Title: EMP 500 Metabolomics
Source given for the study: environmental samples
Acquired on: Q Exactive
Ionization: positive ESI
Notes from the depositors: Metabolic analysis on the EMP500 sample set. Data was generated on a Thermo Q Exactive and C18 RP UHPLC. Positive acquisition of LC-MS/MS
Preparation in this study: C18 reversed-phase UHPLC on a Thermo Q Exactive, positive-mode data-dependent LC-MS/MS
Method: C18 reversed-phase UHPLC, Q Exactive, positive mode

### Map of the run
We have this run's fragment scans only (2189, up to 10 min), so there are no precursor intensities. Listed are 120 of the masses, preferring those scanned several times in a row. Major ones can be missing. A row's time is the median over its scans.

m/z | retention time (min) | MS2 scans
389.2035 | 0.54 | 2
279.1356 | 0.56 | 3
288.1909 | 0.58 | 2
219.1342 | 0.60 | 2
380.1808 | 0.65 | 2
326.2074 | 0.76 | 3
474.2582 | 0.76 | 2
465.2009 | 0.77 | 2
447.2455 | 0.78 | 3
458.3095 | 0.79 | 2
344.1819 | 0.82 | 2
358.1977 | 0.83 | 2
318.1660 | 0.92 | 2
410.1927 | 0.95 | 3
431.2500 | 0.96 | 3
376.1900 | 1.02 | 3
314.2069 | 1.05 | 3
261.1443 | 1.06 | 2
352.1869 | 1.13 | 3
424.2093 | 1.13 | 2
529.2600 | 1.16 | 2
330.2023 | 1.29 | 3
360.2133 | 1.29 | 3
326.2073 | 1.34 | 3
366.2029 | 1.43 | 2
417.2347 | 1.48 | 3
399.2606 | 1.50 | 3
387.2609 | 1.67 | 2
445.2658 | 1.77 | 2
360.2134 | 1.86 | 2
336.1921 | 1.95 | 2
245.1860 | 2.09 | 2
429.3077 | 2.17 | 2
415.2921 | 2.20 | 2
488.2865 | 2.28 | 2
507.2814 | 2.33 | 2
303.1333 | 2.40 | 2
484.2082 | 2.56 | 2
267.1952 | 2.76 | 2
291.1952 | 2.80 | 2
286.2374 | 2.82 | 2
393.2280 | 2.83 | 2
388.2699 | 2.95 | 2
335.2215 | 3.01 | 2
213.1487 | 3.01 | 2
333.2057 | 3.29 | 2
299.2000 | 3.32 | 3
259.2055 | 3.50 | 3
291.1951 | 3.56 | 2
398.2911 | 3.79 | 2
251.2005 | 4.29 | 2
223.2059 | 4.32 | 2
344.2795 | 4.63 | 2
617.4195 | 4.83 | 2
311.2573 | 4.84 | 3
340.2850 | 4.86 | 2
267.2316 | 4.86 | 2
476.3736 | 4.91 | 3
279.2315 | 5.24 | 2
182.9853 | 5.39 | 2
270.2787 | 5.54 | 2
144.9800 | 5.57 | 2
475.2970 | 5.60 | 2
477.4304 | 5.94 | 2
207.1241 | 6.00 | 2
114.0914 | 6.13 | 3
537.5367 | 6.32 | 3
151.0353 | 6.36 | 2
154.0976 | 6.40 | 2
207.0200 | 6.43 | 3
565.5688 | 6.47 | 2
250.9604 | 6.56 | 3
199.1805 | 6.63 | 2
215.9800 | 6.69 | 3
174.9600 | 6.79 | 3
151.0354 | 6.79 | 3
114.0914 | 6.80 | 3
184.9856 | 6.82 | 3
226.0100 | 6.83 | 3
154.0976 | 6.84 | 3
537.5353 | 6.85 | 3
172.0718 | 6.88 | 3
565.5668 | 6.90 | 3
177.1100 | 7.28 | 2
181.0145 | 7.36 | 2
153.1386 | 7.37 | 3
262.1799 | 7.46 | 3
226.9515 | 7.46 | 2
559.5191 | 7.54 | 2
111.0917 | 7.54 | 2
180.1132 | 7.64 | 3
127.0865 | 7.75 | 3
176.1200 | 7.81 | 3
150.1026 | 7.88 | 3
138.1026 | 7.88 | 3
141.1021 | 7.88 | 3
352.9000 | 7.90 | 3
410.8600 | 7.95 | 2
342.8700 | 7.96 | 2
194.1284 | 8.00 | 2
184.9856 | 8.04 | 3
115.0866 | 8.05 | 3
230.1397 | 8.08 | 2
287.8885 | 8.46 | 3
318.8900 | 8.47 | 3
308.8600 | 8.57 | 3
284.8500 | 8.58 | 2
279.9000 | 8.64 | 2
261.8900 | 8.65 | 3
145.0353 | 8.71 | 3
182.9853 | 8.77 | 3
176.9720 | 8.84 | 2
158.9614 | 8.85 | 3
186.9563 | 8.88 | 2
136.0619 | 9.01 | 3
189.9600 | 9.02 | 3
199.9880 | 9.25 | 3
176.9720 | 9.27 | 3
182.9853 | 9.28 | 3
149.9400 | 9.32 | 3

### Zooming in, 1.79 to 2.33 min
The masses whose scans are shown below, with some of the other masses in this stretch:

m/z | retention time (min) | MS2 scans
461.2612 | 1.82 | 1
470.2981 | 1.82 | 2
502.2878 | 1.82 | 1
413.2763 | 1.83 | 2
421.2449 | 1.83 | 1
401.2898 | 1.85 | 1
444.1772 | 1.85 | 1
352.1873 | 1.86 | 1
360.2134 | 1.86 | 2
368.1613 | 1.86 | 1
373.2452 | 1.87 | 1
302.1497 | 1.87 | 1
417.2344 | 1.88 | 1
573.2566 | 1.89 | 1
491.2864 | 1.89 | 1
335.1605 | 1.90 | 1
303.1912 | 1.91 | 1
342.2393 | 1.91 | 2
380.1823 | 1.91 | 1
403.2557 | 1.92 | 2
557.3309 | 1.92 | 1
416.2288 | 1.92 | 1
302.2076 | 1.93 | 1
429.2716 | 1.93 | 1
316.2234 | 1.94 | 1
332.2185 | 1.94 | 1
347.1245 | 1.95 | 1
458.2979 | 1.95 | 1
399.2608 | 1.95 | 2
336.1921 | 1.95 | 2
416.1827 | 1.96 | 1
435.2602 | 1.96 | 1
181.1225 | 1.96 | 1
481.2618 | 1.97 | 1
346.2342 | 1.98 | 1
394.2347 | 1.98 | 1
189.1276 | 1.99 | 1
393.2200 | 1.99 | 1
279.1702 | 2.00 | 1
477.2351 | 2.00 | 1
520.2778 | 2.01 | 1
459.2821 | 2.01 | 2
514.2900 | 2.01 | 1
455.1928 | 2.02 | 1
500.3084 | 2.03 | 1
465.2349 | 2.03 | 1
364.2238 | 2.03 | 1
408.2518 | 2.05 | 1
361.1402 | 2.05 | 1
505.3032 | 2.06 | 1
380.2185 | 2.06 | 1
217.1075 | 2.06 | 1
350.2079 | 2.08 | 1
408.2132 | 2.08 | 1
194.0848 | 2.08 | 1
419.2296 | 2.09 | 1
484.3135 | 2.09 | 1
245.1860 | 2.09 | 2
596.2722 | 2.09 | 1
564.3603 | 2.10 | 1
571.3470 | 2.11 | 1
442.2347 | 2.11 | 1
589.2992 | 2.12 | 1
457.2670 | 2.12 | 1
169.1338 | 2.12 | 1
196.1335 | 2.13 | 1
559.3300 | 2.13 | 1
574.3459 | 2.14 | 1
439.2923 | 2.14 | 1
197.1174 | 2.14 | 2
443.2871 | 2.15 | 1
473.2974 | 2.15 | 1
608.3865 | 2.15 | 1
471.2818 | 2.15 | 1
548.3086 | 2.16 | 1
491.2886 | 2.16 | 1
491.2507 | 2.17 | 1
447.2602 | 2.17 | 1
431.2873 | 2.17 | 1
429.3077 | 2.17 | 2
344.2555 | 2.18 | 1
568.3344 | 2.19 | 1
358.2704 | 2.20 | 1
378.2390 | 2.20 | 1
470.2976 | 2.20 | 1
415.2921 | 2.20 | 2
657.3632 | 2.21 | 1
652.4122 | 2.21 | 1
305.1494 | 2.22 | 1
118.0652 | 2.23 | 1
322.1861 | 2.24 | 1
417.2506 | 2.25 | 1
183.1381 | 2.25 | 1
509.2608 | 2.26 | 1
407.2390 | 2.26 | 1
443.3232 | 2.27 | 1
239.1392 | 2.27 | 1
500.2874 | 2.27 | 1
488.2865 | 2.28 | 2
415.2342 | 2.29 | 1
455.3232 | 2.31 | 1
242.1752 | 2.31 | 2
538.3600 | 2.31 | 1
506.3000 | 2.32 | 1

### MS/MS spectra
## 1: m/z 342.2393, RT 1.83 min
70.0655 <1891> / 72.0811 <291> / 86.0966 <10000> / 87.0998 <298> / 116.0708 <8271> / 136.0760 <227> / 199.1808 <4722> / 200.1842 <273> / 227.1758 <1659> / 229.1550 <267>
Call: Tentatively Ile-Ile-Pro, CCC(C)C(N)C(=O)NC(C(=O)N1CCCC1C(=O)O)C(C)CC or a related isomer (C17H31N3O4, [M+H]+). Class: Carboxylic acids and derivatives.
Assigned peaks:
70.0655 C4H8N+
86.0966 C5H12N+
116.0708 C5H10NO2+
199.1808 C11H23N2O+
227.1758 C12H23N2O2+
Possible structures for C17H31N3O4 [M+H]+ (probability):
Ile-Ile-Pro, CCC(C)C(N)C(=O)NC(C(=O)N1CCCC1C(=O)O)C(C)CC, p=25%
Ile-Leu-Pro, CCC(C)C(N)C(=O)NC(CC(C)C)C(=O)N1CCCC1C(=O)O, p=8%
Leu-Ile-Pro, CCC(C)C(NC(=O)C(N)CC(C)C)C(=O)N1CCCC1C(=O)O, p=5%
Leu-Leu-Pro, CC(C)CC(N)C(=O)NC(CC(C)C)C(=O)N1CCCC1C(=O)O, p=5%
something else, p=57%

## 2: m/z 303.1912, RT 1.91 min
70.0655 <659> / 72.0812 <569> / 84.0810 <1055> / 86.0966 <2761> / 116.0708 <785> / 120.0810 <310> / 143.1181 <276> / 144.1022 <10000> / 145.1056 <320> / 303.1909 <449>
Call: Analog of H-Leu-Ile-OH (CCC(C)C(NC(=O)C(N)CC(C)C)C(=O)O); mass difference +58.0055, +C2H2O2. Ion C14H27N2O5+, neutral C14H26N2O5. Treat the relationship as a lead only.
Assigned peaks:
70.0655 C4H8N+
72.0812 C4H10N+
84.0810 C5H10N+
86.0966 C5H12N+
116.0708 C5H10NO2+
120.0810 C8H10N+
144.1022 C7H14NO2+
303.1909 precursor

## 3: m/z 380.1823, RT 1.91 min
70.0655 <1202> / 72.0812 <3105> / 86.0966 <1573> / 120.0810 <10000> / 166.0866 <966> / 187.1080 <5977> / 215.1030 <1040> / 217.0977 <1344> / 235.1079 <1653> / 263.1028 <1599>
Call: Tentatively Asp-Val-Phe, CC(C)C(NC(=O)C(N)CC(=O)O)C(=O)NC(Cc1ccccc1)C(=O)O or a related isomer (C18H25N3O6, [M+H]+). Class: Polypeptides.
Assigned peaks:
70.0655 C4H8N+
72.0812 C4H10N+
86.0966 C5H12N+
120.0810 C8H10N+
166.0866 C9H12NO2+
187.1080 C8H15N2O3+
215.1030 C9H15N2O4+
217.0977 C12H13N2O2+
235.1079 C12H15N2O3+
263.1028 C13H15N2O4+

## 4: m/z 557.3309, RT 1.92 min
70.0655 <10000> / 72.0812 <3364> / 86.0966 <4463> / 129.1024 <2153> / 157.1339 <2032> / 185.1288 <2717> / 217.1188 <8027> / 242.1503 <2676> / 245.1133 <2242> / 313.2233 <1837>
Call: Ion formula probably C30H45N4O6+. This scan alone may not settle the call.
Assigned peaks:
70.0655 C4H8N+
72.0812 C4H10N+
86.0966 C5H12N+
129.1024 C6H13N2O+
157.1339 C8H17N2O+
185.1288 C9H17N2O2+
217.1188 C9H17N2O4+
242.1503 C11H20N3O3+
245.1133 C10H17N2O5+
313.2233 C15H29N4O3+
Possible structures for C15H22N2O3 [2M+H]+ (probability):
H-Leu-Phe-OH, CC(C)CC(N)C(=O)NC(Cc1ccccc1)C(=O)O, p=22%
H-Phe-Leu-OH, CC(C)CC(NC(=O)C(N)Cc1ccccc1)C(=O)O, p=8%
H-Ile-Phe, CCC(C)C(N)C(=O)NC(Cc1ccccc1)C(=O)O, p=5%
Phenylalanylisoleucine, CCC(C)C(NC(=O)C(N)Cc1ccccc1)C(=O)O, p=4%
something else, p=61%

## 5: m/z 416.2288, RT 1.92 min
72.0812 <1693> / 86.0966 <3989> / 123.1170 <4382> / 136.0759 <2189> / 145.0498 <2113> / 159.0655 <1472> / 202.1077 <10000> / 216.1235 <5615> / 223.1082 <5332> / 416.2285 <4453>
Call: C20H34NO8+; most likely C20H33NO8 as [M+H]+. No structure assigned. This scan alone may not settle the call.
Assigned peaks:
72.0812 C4H10N+
86.0966 C5H12N+
123.1170 C9H15+
136.0759 C8H10NO+
145.0498 C6H9O4+
159.0655 C7H11O4+
202.1077 C9H16NO4+
216.1235 C10H18NO4+
416.2285 precursor

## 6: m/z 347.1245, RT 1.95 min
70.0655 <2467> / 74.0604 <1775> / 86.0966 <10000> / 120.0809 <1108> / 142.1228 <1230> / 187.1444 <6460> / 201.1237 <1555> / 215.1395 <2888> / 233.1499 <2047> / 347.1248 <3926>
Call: Ion formula probably C17H19N2O6+. This scan alone may not settle the call.
Assigned peaks:
70.0655 C4H8N+
74.0604 C3H8NO+
86.0966 C5H12N+
120.0809 C8H10N+
347.1248 precursor

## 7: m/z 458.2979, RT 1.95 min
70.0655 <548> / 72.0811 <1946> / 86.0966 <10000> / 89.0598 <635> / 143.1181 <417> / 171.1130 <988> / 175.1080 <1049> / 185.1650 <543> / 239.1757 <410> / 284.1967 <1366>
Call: C21H40N5O6+; most likely C21H39N5O6 as [M+H]+. No structure assigned.
Assigned peaks:
70.0655 C4H8N+
72.0811 C4H10N+
86.0966 C5H12N+
143.1181 C7H15N2O+
171.1130 C8H15N2O2+
175.1080 C7H15N2O3+
185.1650 C10H21N2O+
239.1757 C13H23N2O2+
284.1967 C14H26N3O3+

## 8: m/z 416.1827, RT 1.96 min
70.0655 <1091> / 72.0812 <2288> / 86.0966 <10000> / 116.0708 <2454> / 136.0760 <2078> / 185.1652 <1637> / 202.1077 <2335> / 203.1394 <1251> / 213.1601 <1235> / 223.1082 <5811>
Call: Tentatively Tyr-Ser-Phe, NC(Cc1ccc(O)cc1)C(=O)NC(CO)C(=O)NC(Cc1ccccc1)C(=O)O or a related isomer (C21H25N3O6, [M+H]+).
Assigned peaks:
70.0655 C4H8N+
72.0812 C4H10N+
86.0966 C5H12N+
116.0708 C5H10NO2+
136.0760 C8H10NO+
202.1077 C9H16NO4+
203.1394 C9H19N2O3+
213.1601 C11H21N2O2+
223.1082 C11H15N2O3+
Possible structures for C21H25N3O6 [M+H]+ (probability):
Tyr-Ser-Phe, NC(Cc1ccc(O)cc1)C(=O)NC(CO)C(=O)NC(Cc1ccccc1)C(=O)O, p=23%
Ser-Tyr-Phe, NC(CO)C(=O)NC(Cc1ccc(O)cc1)C(=O)NC(Cc1ccccc1)C(=O)O, p=5%
something else, p=72%

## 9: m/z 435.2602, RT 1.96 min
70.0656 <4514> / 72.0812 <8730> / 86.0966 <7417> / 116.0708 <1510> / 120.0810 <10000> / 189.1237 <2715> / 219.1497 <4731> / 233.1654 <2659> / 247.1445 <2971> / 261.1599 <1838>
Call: C22H35N4O5+; most likely C22H34N4O5 as [M+H]+. No structure assigned. Class: Polypeptides.
Assigned peaks:
70.0656 C4H8N+
72.0812 C4H10N+
86.0966 C5H12N+
116.0708 C5H10NO2+
120.0810 C8H10N+
189.1237 C8H17N2O3+
219.1497 C13H19N2O+
233.1654 C14H21N2O+
247.1445 C14H19N2O2+
261.1599 C15H21N2O2+

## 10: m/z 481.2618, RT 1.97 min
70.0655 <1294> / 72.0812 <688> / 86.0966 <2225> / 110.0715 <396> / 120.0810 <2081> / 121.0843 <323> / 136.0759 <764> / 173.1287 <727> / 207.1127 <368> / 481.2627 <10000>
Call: By mass alone: 120.0810 C8H10N+, 86.0966 C5H12N+, 72.0812 C4H10N+, 70.0655 C4H8N+. Formula: undetermined. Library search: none.

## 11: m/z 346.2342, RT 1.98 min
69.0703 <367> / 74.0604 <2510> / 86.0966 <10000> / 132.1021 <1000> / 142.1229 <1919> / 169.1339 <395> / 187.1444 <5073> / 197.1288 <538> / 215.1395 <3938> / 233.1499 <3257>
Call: C16H32N3O5+; most likely C16H31N3O5 as [M+H]+. No structure assigned. Class: Polypeptides.
Assigned peaks:
74.0604 C3H8NO+
86.0966 C5H12N+
132.1021 C6H14NO2+
142.1229 C8H16NO+
187.1444 C9H19N2O2+
197.1288 C10H17N2O2+
215.1395 C10H19N2O3+
233.1499 C10H21N2O4+
Possible structures for C16H31N3O5 [M+H]+ (probability):
Thr-Ile-Ile, CCC(C)C(NC(=O)C(NC(=O)C(N)C(C)O)C(C)CC)C(=O)O, p=13%
Thr-Ile-Leu, CCC(C)C(NC(=O)C(N)C(C)O)C(=O)NC(CC(C)C)C(=O)O, p=7%
Thr-Leu-Ile, CCC(C)C(NC(=O)C(CC(C)C)NC(=O)C(N)C(C)O)C(=O)O, p=5%
something else, p=75%

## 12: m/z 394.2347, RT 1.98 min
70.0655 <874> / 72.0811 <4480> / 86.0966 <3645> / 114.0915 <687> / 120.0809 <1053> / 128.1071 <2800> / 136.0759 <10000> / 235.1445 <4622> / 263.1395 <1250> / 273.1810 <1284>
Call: C20H32N3O5+; most likely C20H31N3O5 as [M+H]+. No structure assigned.
Assigned peaks:
70.0655 C4H8N+
72.0811 C4H10N+
86.0966 C5H12N+
114.0915 C6H12NO+
120.0809 C8H10N+
128.1071 C7H14NO+
136.0759 C8H10NO+
235.1445 C13H19N2O2+
263.1395 C14H19N2O3+
273.1810 C13H25N2O4+
Possible structures for C20H31N3O5 [M+H]+ (probability):
Tyr-Val-Leu, CC(C)CC(NC(=O)C(NC(=O)C(N)Cc1ccc(O)cc1)C(C)C)C(=O)O, p=7%
Val-Tyr-Ile, CCC(C)C(NC(=O)C(Cc1ccc(O)cc1)NC(=O)C(N)C(C)C)C(=O)O, p=3%
something else, p=90%

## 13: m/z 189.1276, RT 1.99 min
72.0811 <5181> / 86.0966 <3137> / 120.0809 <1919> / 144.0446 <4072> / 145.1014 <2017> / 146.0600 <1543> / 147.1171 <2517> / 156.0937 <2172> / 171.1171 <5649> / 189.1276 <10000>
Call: Losses from the precursor: H2O to 171.1171, C2H2O to 147.1171. By mass alone: 171.1171 C13H15+, 147.1171 C11H15+, 145.1014 C11H13+, 120.0809 C8H10N+. Formula: undetermined. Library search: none.

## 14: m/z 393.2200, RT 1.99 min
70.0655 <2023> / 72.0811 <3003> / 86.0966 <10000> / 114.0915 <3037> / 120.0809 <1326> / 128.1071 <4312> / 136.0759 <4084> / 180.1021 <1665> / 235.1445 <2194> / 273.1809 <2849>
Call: By mass alone: 120.0809 C8H10N+, 86.0966 C5H12N+, 72.0811 C4H10N+, 70.0655 C4H8N+. Formula: undetermined. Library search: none.

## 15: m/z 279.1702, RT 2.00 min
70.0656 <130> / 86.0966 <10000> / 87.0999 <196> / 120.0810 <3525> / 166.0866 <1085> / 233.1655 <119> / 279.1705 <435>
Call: Tentatively H-Leu-Phe-OH, CC(C)CC(N)C(=O)NC(Cc1ccccc1)C(=O)O or a related isomer (C15H22N2O3, [M+H]+). Class: Carboxylic acids and derivatives.
Assigned peaks:
86.0966 C5H12N+
120.0810 C8H10N+
166.0866 C9H12NO2+
279.1705 precursor

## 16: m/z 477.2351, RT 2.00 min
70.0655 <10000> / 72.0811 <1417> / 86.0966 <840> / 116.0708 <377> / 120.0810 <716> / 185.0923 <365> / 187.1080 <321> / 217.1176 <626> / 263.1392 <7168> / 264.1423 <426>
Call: C23H33N4O7+; most likely C23H32N4O7 as [M+H]+. No structure assigned. Class: Carboxylic acids and derivatives.
Assigned peaks:
70.0655 C4H8N+
72.0811 C4H10N+
86.0966 C5H12N+
120.0810 C8H10N+
217.1176 C9H17N2O4+
263.1392 C14H19N2O3+
Possible structures for C23H32N4O7 [M+H]+ (probability):
CC(C)C(N)C(=O)NC(CC(=O)O)C(=O)N1CCCC1C(=O)NC(Cc1ccccc1)C(=O)O (in silico), p=15%
CC(C)C(NC(=O)C(N)CC(=O)O)C(=O)N1CCCC1C(=O)NC(Cc1ccccc1)C(=O)O (in silico), p=3%
something else, p=82%

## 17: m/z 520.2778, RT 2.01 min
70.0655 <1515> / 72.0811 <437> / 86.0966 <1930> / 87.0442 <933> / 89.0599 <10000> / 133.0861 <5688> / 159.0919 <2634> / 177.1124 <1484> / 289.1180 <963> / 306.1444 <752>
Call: C25H38N5O7+; most likely C25H37N5O7 as [M+H]+. No structure assigned. Class: Polypeptides. This scan alone may not settle the call.
Assigned peaks:
70.0655 C4H8N+
72.0811 C4H10N+
86.0966 C5H12N+
87.0442 C4H7O2+
159.0919 C10H11N2+
289.1180 C15H17N2O4+
306.1444 C15H20N3O4+
Possible structures for C25H37N5O7 [M+H]+ (probability):
CC(N)C(=O)NC(C(=O)NC(Cc1ccccc1)C(=O)N1CCCC1C(=O)NC(CO)C(=O)O)C(C)C (in silico), p=11%
something else, p=89%

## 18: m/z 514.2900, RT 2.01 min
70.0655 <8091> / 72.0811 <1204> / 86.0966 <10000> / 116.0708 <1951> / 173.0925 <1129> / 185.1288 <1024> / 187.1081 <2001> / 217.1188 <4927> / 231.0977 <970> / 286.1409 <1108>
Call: C23H40N5O8+; most likely C23H39N5O8 as [M+H]+. No structure assigned.
Assigned peaks:
70.0655 C4H8N+
72.0811 C4H10N+
86.0966 C5H12N+
116.0708 C5H10NO2+
173.0925 C7H13N2O3+
185.1288 C9H17N2O2+
187.1081 C8H15N2O3+
217.1188 C9H17N2O4+
231.0977 C9H15N2O5+
286.1409 C12H20N3O5+
Possible structures for C23H39N5O8 [M+H]+ (probability):
CC(C)CC(N)C(=O)N1CCCC1C(=O)NC(CO)C(=O)N1CCCC1C(=O)NC(C(=O)O)C(C)O (in silico), p=6%
CCC(C)C(N)C(=O)N1CCCC1C(=O)NC(CO)C(=O)N1CCCC1C(=O)NC(C(=O)O)C(C)O (in silico), p=5%
something else, p=89%

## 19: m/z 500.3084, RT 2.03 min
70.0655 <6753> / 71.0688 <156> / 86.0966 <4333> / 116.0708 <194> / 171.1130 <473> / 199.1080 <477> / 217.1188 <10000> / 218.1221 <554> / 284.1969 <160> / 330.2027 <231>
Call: Composition C23H42N5O7+; not identified further. Class: Polypeptides.
Assigned peaks:
70.0655 C4H8N+
86.0966 C5H12N+
171.1130 C8H15N2O2+
199.1080 C9H15N2O3+
217.1188 C9H17N2O4+

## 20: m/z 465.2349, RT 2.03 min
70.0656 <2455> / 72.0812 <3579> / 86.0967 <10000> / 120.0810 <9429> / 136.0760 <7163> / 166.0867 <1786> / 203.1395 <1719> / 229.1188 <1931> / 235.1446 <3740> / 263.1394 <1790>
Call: C22H33N4O7+; most likely C22H32N4O7 as [M+H]+. No structure assigned.
Assigned peaks:
70.0656 C4H8N+
72.0812 C4H10N+
86.0967 C5H12N+
120.0810 C8H10N+
136.0760 C8H10NO+
166.0867 C9H12NO2+
203.1395 C9H19N2O3+
229.1188 C10H17N2O4+
235.1446 C13H19N2O2+
263.1394 C14H19N2O3+

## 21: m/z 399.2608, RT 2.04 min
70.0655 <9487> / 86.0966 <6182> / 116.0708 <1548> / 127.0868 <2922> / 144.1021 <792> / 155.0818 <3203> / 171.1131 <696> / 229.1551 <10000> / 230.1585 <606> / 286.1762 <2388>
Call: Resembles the [M+H]+ spectrum of diprotin A (CCC(C)C(N)C(=O)N1CCCC1C(=O)NC(C(=O)O)C(C)CC, m/z 342.2387); the precursor differs by +C2H3NO. Ion C19H35N4O5+, neutral C19H34N4O5. The link is tentative.
Assigned peaks:
70.0655 C4H8N+
86.0966 C5H12N+
116.0708 C5H10NO2+
127.0868 C6H11N2O+
155.0818 C7H11N2O2+
229.1551 C11H21N2O3+
286.1762 C13H24N3O4+

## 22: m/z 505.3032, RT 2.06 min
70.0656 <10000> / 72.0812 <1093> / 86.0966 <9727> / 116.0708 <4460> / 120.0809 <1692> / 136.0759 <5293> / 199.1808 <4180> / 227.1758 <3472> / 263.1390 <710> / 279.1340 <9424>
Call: C26H41N4O6+; most likely C26H40N4O6 as [M+H]+. No structure assigned.
Assigned peaks:
70.0656 C4H8N+
72.0812 C4H10N+
86.0966 C5H12N+
116.0708 C5H10NO2+
120.0809 C8H10N+
136.0759 C8H10NO+
199.1808 C11H23N2O+
227.1758 C12H23N2O2+
263.1390 C14H19N2O3+
279.1340 C14H19N2O4+

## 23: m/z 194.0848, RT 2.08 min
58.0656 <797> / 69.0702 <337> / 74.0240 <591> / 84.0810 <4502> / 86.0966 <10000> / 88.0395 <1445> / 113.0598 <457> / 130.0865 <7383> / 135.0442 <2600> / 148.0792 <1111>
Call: C7H16NO3S+; most likely C7H15NO3S as [M+H]+. No structure assigned.
Assigned peaks:
58.0656 C3H8N+
74.0240 C2H4NO2+
84.0810 C5H10N+
86.0966 C5H12N+
88.0395 C3H6NO2+
113.0598 C6H9O2+
130.0865 C6H12NO2+ (CH4OS lost)
148.0792 C6H14NOS+ (CH2O2 lost)

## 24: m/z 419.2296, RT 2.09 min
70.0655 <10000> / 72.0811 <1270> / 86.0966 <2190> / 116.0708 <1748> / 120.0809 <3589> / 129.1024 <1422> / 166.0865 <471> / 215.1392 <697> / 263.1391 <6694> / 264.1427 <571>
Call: Ion formula probably C21H31N4O5+.
Assigned peaks:
70.0655 C4H8N+
72.0811 C4H10N+
86.0966 C5H12N+
116.0708 C5H10NO2+
120.0809 C8H10N+
129.1024 C6H13N2O+
166.0865 C9H12NO2+
215.1392 C10H19N2O3+
263.1391 C14H19N2O3+
Possible structures for C21H30N4O5 [M+H]+ (probability):
CC(C)C(NC(=O)CN)C(=O)N1CCCC1C(=O)NC(Cc1ccccc1)C(=O)O (in silico), p=20%
something else, p=80%

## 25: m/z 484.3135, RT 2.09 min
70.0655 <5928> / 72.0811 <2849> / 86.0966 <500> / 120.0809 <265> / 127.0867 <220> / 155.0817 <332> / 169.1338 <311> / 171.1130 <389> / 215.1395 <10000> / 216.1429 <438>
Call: Ion formula probably C23H42N5O6+. Class: Polypeptides. This scan alone may not settle the call.
Assigned peaks:
70.0655 C4H8N+
72.0811 C4H10N+
86.0966 C5H12N+
215.1395 C10H19N2O3+

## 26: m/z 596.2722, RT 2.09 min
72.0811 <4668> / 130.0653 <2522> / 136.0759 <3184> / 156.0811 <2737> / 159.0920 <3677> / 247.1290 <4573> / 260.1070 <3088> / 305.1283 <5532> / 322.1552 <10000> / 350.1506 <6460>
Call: Ion formula probably C30H38N5O8+.
Assigned peaks:
72.0811 C4H10N+
130.0653 C9H8N+
136.0759 C8H10NO+
156.0811 C11H10N+
159.0920 C10H11N2+
247.1290 C10H19N2O5+
260.1070 C18H14NO+
305.1283 C19H17N2O2+
322.1552 C19H20N3O2+
350.1506 C20H20N3O3+

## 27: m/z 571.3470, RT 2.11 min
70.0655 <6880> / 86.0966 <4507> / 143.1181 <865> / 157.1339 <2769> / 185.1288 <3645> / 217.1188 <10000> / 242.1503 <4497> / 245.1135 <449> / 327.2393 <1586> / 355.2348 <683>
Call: By mass alone: 86.0966 C5H12N+, 70.0655 C4H8N+. Formula: undetermined. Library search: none.

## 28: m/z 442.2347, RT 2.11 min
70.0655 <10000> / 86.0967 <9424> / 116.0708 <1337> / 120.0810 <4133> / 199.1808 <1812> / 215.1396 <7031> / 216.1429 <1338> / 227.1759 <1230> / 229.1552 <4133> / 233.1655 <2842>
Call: C24H32N3O5+; most likely C24H31N3O5 as [M+H]+. No structure assigned.
Assigned peaks:
70.0655 C4H8N+
86.0967 C5H12N+
116.0708 C5H10NO2+
120.0810 C8H10N+
199.1808 C11H23N2O+
215.1396 C10H19N2O3+
227.1759 C12H23N2O2+
229.1552 C11H21N2O3+
233.1655 C14H21N2O+
Possible structures for C24H31N3O5 [M+H]+ (probability):
Phe-Ile-Tyr, CCC(C)C(NC(=O)C(N)Cc1ccccc1)C(=O)NC(Cc1ccc(O)cc1)C(=O)O, p=8%
Phe-Leu-Tyr, CC(C)CC(NC(=O)C(N)Cc1ccccc1)C(=O)NC(Cc1ccc(O)cc1)C(=O)O, p=4%
something else, p=88%

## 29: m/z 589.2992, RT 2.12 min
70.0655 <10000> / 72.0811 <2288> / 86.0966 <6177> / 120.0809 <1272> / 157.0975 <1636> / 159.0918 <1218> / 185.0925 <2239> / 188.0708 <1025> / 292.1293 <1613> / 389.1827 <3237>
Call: C28H41N6O8+; most likely C28H40N6O8 as [M+H]+. No structure assigned. Class: Polypeptides.
Assigned peaks:
70.0655 C4H8N+
72.0811 C4H10N+
86.0966 C5H12N+
120.0809 C8H10N+
157.0975 C7H13N2O2+
159.0918 C10H11N2+
185.0925 C8H13N2O3+
188.0708 C11H10NO2+
292.1293 C14H18N3O4+
389.1827 C19H25N4O5+

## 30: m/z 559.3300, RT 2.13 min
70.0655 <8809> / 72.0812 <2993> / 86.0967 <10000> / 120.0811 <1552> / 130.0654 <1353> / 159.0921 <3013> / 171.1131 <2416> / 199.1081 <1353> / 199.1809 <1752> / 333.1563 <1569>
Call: By mass alone: 159.0921 C10H11N2+, 130.0654 C9H8N+, 120.0811 C8H10N+, 86.0967 C5H12N+, 72.0812 C4H10N+, 70.0655 C4H8N+. Formula: undetermined. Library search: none.

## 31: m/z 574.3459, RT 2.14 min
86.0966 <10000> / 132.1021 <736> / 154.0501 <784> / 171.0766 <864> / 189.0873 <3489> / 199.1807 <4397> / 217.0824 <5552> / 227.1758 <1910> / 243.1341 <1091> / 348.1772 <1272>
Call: C26H48N5O9+; most likely C26H47N5O9 as [M+H]+. No structure assigned.
Assigned peaks:
86.0966 C5H12N+
132.1021 C6H14NO2+
154.0501 C7H8NO3+
171.0766 C7H11N2O3+
189.0873 C7H13N2O4+
199.1807 C11H23N2O+
217.0824 C8H13N2O5+
227.1758 C12H23N2O2+
243.1341 C11H19N2O4+
348.1772 C14H26N3O7+

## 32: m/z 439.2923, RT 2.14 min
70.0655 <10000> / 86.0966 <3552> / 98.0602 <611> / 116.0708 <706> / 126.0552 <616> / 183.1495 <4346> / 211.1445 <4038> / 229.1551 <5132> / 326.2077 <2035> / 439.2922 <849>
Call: C22H39N4O5+; most likely C22H38N4O5 as [M+H]+. No structure assigned. Class: Polypeptides.
Assigned peaks:
70.0655 C4H8N+
86.0966 C5H12N+
98.0602 C5H8NO+
116.0708 C5H10NO2+
126.0552 C6H8NO2+
183.1495 C10H19N2O+
211.1445 C11H19N2O2+
229.1551 C11H21N2O3+
326.2077 C16H28N3O4+
439.2922 precursor
Possible structures for C22H38N4O5 [M+H]+ (probability):
CC(C)CC(N)C(=O)N1CCCC1C(=O)N1CCCC1C(=O)NC(CC(C)C)C(=O)O, p=4%
CCC(C)C(NC(=O)C1CCCN1C(=O)C1CCCN1C(=O)C(N)CC(C)C)C(=O)O (in silico), p=4%
CCC(C)C(N)C(=O)N1CCCC1C(=O)N1CCCC1C(=O)NC(C(=O)O)C(C)CC (in silico), p=3%
CCC(C)C(N)C(=O)N1CCCC1C(=O)N1CCCC1C(=O)NC(CC(C)C)C(=O)O (in silico), p=3%
something else, p=86%

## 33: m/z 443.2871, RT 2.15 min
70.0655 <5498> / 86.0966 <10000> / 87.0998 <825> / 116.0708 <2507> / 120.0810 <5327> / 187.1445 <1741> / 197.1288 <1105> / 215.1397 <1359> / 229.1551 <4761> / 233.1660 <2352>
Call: C21H39N4O6+; most likely C21H38N4O6 as [M+H]+. No structure assigned.
Assigned peaks:
70.0655 C4H8N+
86.0966 C5H12N+
116.0708 C5H10NO2+
120.0810 C8H10N+
187.1445 C9H19N2O2+
197.1288 C10H17N2O2+
215.1397 C10H19N2O3+
229.1551 C11H21N2O3+
233.1660 C14H21N2O+

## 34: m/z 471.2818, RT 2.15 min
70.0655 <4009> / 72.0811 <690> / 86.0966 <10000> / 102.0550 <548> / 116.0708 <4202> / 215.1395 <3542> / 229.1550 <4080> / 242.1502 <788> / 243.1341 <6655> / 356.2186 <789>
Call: C22H39N4O7+; most likely C22H38N4O7 as [M+H]+. No structure assigned.
Assigned peaks:
70.0655 C4H8N+
72.0811 C4H10N+
86.0966 C5H12N+
102.0550 C4H8NO2+
116.0708 C5H10NO2+
215.1395 C10H19N2O3+
229.1550 C11H21N2O3+
242.1502 C11H20N3O3+
243.1341 C11H19N2O4+
356.2186 C17H30N3O5+

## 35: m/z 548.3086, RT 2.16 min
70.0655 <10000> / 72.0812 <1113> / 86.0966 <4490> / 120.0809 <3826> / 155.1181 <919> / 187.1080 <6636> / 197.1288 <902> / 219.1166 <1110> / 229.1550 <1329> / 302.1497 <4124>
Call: Ion formula probably C27H42N5O7+. This ion alone may not settle the call.
Assigned peaks:
70.0655 C4H8N+
72.0812 C4H10N+
86.0966 C5H12N+
120.0809 C8H10N+
155.1181 C8H15N2O+
187.1080 C8H15N2O3+
197.1288 C10H17N2O2+
219.1166 C17H15+
229.1550 C11H21N2O3+
302.1497 C16H20N3O3+

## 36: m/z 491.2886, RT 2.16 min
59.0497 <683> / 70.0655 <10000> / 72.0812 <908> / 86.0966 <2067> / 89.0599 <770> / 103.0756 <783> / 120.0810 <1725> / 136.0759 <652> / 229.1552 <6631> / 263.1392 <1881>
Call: Ion formula probably C25H39N4O6+.
Assigned peaks:
59.0497 C3H7O+
70.0655 C4H8N+
72.0812 C4H10N+
86.0966 C5H12N+
103.0756 C5H11O2+
120.0810 C8H10N+
136.0759 C8H10NO+
229.1552 C11H21N2O3+
263.1392 C14H19N2O3+

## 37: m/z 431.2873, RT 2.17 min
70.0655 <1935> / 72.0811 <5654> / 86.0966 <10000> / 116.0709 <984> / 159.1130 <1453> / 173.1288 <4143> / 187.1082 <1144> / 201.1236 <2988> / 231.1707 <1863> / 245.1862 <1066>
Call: C20H39N4O6+; most likely C20H38N4O6 as [M+H]+. No structure assigned.
Assigned peaks:
70.0655 C4H8N+
72.0811 C4H10N+
86.0966 C5H12N+
116.0709 C5H10NO2+
159.1130 C7H15N2O2+
173.1288 C8H17N2O2+
187.1082 C8H15N2O3+
201.1236 C9H17N2O3+
231.1707 C11H23N2O3+
245.1862 C12H25N2O3+

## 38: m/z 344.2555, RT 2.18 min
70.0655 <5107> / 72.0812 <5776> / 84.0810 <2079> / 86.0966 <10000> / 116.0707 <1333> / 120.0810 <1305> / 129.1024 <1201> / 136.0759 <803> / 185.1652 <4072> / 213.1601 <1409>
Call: C17H34N3O4+; most likely C17H33N3O4 as [M+H]+. No structure assigned.
Assigned peaks:
70.0655 C4H8N+
72.0812 C4H10N+
84.0810 C5H10N+
86.0966 C5H12N+
116.0707 C5H10NO2+
120.0810 C8H10N+
129.1024 C6H13N2O+
136.0759 C8H10NO+
185.1652 C10H21N2O+
213.1601 C11H21N2O2+

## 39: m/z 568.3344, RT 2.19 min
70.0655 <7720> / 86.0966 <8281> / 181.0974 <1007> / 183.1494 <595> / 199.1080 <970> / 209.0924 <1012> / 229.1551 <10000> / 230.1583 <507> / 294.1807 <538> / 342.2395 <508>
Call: Tentatively CCC(C)C(NC(=O)C1CCCN1C(=O)C(N)CCC(=O)O)C(=O)N1CCCC1C(=O)NC(CC(C)C)C(=O)O or a related isomer (C27H45N5O8, [M+H]+).
Assigned peaks:
70.0655 C4H8N+
86.0966 C5H12N+
181.0974 C9H13N2O2+
183.1494 C10H19N2O+
199.1080 C9H15N2O3+
209.0924 C10H13N2O3+
229.1551 C11H21N2O3+
294.1807 C15H24N3O3+
342.2395 C17H32N3O4+

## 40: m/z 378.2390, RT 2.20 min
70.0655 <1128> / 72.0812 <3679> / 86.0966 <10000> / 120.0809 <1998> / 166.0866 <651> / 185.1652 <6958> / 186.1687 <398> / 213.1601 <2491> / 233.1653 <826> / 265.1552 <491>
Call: C20H32N3O4+; most likely C20H31N3O4 as [M+H]+. No structure assigned. Class: Polypeptides.
Assigned peaks:
70.0655 C4H8N+
72.0812 C4H10N+
86.0966 C5H12N+
120.0809 C8H10N+
166.0866 C9H12NO2+
185.1652 C10H21N2O+
213.1601 C11H21N2O2+
233.1653 C14H21N2O+
265.1552 C14H21N2O3+
Possible structures for C20H31N3O4 [M+H]+ (probability):
Ile-Val-Phe, CCC(C)C(N)C(=O)NC(C(=O)NC(Cc1ccccc1)C(=O)O)C(C)C, p=44%
Leu-Val-Phe, CC(C)CC(N)C(=O)NC(C(=O)NC(Cc1ccccc1)C(=O)O)C(C)C, p=4%
Val-Ile-Phe, CCC(C)C(NC(=O)C(N)C(C)C)C(=O)NC(Cc1ccccc1)C(=O)O, p=3%
something else, p=49%

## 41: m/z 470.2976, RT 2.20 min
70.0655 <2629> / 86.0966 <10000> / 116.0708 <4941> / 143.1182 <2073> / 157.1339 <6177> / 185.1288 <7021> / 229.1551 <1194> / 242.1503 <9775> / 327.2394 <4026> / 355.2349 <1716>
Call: C22H40N5O6+; most likely C22H39N5O6 as [M+H]+. No structure assigned.
Assigned peaks:
70.0655 C4H8N+
86.0966 C5H12N+
116.0708 C5H10NO2+
143.1182 C7H15N2O+
157.1339 C8H17N2O+
185.1288 C9H17N2O2+
229.1551 C11H21N2O3+
242.1503 C11H20N3O3+
327.2394 C16H31N4O3+
355.2349 C17H31N4O4+

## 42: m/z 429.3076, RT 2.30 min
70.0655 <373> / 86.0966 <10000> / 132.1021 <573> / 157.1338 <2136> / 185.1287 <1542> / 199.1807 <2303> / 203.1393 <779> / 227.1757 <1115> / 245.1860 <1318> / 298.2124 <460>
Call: C21H41N4O5+; most likely C21H40N4O5 as [M+H]+. No structure assigned. Class: Polypeptides.
Assigned peaks:
86.0966 C5H12N+
132.1021 C6H14NO2+
157.1338 C8H17N2O+
185.1287 C9H17N2O2+
199.1807 C11H23N2O+
203.1393 C9H19N2O3+
227.1757 C12H23N2O2+
245.1860 C12H25N2O3+
298.2124 C15H28N3O3+

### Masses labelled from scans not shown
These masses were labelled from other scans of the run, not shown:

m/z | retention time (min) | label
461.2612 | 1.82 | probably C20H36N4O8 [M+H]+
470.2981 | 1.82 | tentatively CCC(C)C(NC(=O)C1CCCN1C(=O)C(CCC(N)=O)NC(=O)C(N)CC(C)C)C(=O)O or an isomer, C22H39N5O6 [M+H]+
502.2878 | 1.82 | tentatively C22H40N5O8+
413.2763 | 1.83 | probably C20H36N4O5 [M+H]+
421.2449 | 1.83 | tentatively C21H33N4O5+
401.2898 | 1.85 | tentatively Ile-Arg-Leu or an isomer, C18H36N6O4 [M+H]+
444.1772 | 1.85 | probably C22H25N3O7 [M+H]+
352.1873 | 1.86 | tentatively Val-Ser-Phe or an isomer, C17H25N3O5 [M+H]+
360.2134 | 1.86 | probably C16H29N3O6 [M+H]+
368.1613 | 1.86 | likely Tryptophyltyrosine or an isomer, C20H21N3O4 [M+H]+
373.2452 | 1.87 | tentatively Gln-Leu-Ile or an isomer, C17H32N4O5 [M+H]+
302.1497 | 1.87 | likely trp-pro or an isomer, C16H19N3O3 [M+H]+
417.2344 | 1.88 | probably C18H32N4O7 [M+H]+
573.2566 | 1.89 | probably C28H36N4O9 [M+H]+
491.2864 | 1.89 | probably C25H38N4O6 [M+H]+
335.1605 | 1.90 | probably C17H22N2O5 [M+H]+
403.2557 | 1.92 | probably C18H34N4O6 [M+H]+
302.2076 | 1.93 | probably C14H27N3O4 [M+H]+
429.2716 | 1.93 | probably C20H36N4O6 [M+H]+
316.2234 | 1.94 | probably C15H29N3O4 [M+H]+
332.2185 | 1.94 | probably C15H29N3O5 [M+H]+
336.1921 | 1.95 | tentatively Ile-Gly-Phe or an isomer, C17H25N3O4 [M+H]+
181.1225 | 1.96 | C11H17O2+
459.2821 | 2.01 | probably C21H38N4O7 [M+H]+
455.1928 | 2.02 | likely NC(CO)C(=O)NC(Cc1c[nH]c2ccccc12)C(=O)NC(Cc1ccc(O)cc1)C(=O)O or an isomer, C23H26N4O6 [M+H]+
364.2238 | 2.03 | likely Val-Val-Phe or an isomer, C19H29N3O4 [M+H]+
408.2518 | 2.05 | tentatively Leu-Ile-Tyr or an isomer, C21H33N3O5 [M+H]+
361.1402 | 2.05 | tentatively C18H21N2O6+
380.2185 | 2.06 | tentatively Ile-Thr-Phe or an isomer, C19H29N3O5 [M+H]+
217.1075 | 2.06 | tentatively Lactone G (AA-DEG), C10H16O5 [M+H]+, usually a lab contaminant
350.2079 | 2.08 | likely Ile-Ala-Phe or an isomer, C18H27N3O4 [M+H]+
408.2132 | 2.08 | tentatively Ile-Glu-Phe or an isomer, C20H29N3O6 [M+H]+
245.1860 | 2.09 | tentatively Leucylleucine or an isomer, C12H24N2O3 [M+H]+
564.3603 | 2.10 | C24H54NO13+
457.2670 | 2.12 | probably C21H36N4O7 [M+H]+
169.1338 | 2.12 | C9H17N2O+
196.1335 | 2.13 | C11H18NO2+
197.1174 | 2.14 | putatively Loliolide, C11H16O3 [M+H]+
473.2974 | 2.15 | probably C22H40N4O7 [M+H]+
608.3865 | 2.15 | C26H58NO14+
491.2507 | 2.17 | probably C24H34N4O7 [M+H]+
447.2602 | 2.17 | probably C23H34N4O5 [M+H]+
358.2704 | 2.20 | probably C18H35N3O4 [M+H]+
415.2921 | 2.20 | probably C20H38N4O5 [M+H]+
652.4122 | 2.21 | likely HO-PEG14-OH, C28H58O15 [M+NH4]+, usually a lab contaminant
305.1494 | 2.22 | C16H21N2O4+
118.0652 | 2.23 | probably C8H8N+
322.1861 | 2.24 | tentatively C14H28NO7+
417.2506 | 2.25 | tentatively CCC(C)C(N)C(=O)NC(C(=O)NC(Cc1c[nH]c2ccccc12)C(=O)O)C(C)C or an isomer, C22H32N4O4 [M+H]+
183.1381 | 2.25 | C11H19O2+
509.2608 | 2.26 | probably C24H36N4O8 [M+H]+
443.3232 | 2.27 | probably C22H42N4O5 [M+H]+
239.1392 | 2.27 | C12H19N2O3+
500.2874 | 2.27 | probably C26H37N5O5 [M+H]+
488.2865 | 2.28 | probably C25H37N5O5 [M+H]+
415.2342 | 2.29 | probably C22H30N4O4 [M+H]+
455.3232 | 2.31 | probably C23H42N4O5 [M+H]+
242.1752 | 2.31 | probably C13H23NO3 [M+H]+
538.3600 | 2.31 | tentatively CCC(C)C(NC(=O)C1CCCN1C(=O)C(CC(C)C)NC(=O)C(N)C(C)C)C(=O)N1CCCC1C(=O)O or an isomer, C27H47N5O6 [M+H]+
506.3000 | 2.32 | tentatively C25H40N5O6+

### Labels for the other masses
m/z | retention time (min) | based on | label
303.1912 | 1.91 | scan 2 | C14H27N2O5+
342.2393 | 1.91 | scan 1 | tentatively Ile-Ile-Pro or an isomer, C17H31N3O4 [M+H]+
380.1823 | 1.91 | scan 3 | tentatively Asp-Val-Phe or an isomer, C18H25N3O6 [M+H]+
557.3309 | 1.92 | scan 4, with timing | probably [2M+H]+ of the molecule that gives 279.1702 (tentatively H-Leu-Phe-OH or an isomer)
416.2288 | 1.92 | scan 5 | probably C20H33NO8 [M+H]+
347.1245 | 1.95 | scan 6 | tentatively C17H19N2O6+
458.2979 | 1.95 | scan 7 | probably C21H39N5O6 [M+H]+
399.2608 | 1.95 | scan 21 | probably C19H34N4O5 [M+H]+
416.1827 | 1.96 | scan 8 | tentatively Tyr-Ser-Phe or an isomer, C21H25N3O6 [M+H]+
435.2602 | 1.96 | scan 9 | probably C22H34N4O5 [M+H]+
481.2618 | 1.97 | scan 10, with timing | probably [M+Na]+ of the molecule that gives 459.2821 (C21H38N4O7)
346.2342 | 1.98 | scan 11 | probably C16H31N3O5 [M+H]+
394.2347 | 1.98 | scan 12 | probably C20H31N3O5 [M+H]+
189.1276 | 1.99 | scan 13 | not assigned
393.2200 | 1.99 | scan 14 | not assigned
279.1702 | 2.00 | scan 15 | tentatively H-Leu-Phe-OH or an isomer, C15H22N2O3 [M+H]+
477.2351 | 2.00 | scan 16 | probably C23H32N4O7 [M+H]+
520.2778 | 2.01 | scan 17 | probably C25H37N5O7 [M+H]+
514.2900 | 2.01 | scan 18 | probably C23H39N5O8 [M+H]+
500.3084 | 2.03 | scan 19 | C23H42N5O7+
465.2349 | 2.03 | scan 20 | probably C22H32N4O7 [M+H]+
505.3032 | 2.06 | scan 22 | probably C26H40N4O6 [M+H]+
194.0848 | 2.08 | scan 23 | probably C7H15NO3S [M+H]+
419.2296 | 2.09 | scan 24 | tentatively C21H31N4O5+
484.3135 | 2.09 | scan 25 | tentatively C23H42N5O6+
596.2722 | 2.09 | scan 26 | tentatively C30H38N5O8+
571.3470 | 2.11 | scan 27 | not assigned
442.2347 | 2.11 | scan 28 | probably C24H31N3O5 [M+H]+
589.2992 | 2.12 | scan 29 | probably C28H40N6O8 [M+H]+
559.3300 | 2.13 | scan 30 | not assigned
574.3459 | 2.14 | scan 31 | probably C26H47N5O9 [M+H]+
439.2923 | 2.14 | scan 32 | probably C22H38N4O5 [M+H]+
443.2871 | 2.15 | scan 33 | probably C21H38N4O6 [M+H]+
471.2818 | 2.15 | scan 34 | probably C22H38N4O7 [M+H]+
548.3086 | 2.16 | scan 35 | tentatively C27H42N5O7+
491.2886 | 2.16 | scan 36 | tentatively C25H39N4O6+
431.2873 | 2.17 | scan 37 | probably C20H38N4O6 [M+H]+
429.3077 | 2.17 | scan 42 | probably C21H40N4O5 [M+H]+
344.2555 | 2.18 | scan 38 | probably C17H33N3O4 [M+H]+
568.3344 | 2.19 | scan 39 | tentatively CCC(C)C(NC(=O)C1CCCN1C(=O)C(N)CCC(=O)O)C(=O)N1CCCC1C(=O)NC(CC(C)C)C(=O)O or an isomer, C27H45N5O8 [M+H]+
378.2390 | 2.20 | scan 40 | probably C20H31N3O4 [M+H]+
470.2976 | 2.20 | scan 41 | probably C22H39N5O6 [M+H]+
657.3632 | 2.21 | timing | probably [M+Na]+ of the molecule that gives 652.4122 (likely HO-PEG14-OH), usually a lab contaminant
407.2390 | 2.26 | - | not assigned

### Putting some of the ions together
- At 2.00 min, 2 masses probably come from one molecule, tentatively H-Leu-Phe-OH or an isomer (C15H22N2O3): 279.1702 [M+H]+ and 557.3309 [2M+H]+.
- At 2.01 min, 2 masses probably come from one molecule, C21H38N4O7: 459.2821 [M+H]+ and 481.2618 [M+Na]+.
- At 2.21 min, 2 masses probably come from one molecule, likely HO-PEG14-OH (C28H58O15), usually a lab contaminant: 652.4122 [M+NH4]+ and 657.3632 [M+Na]+.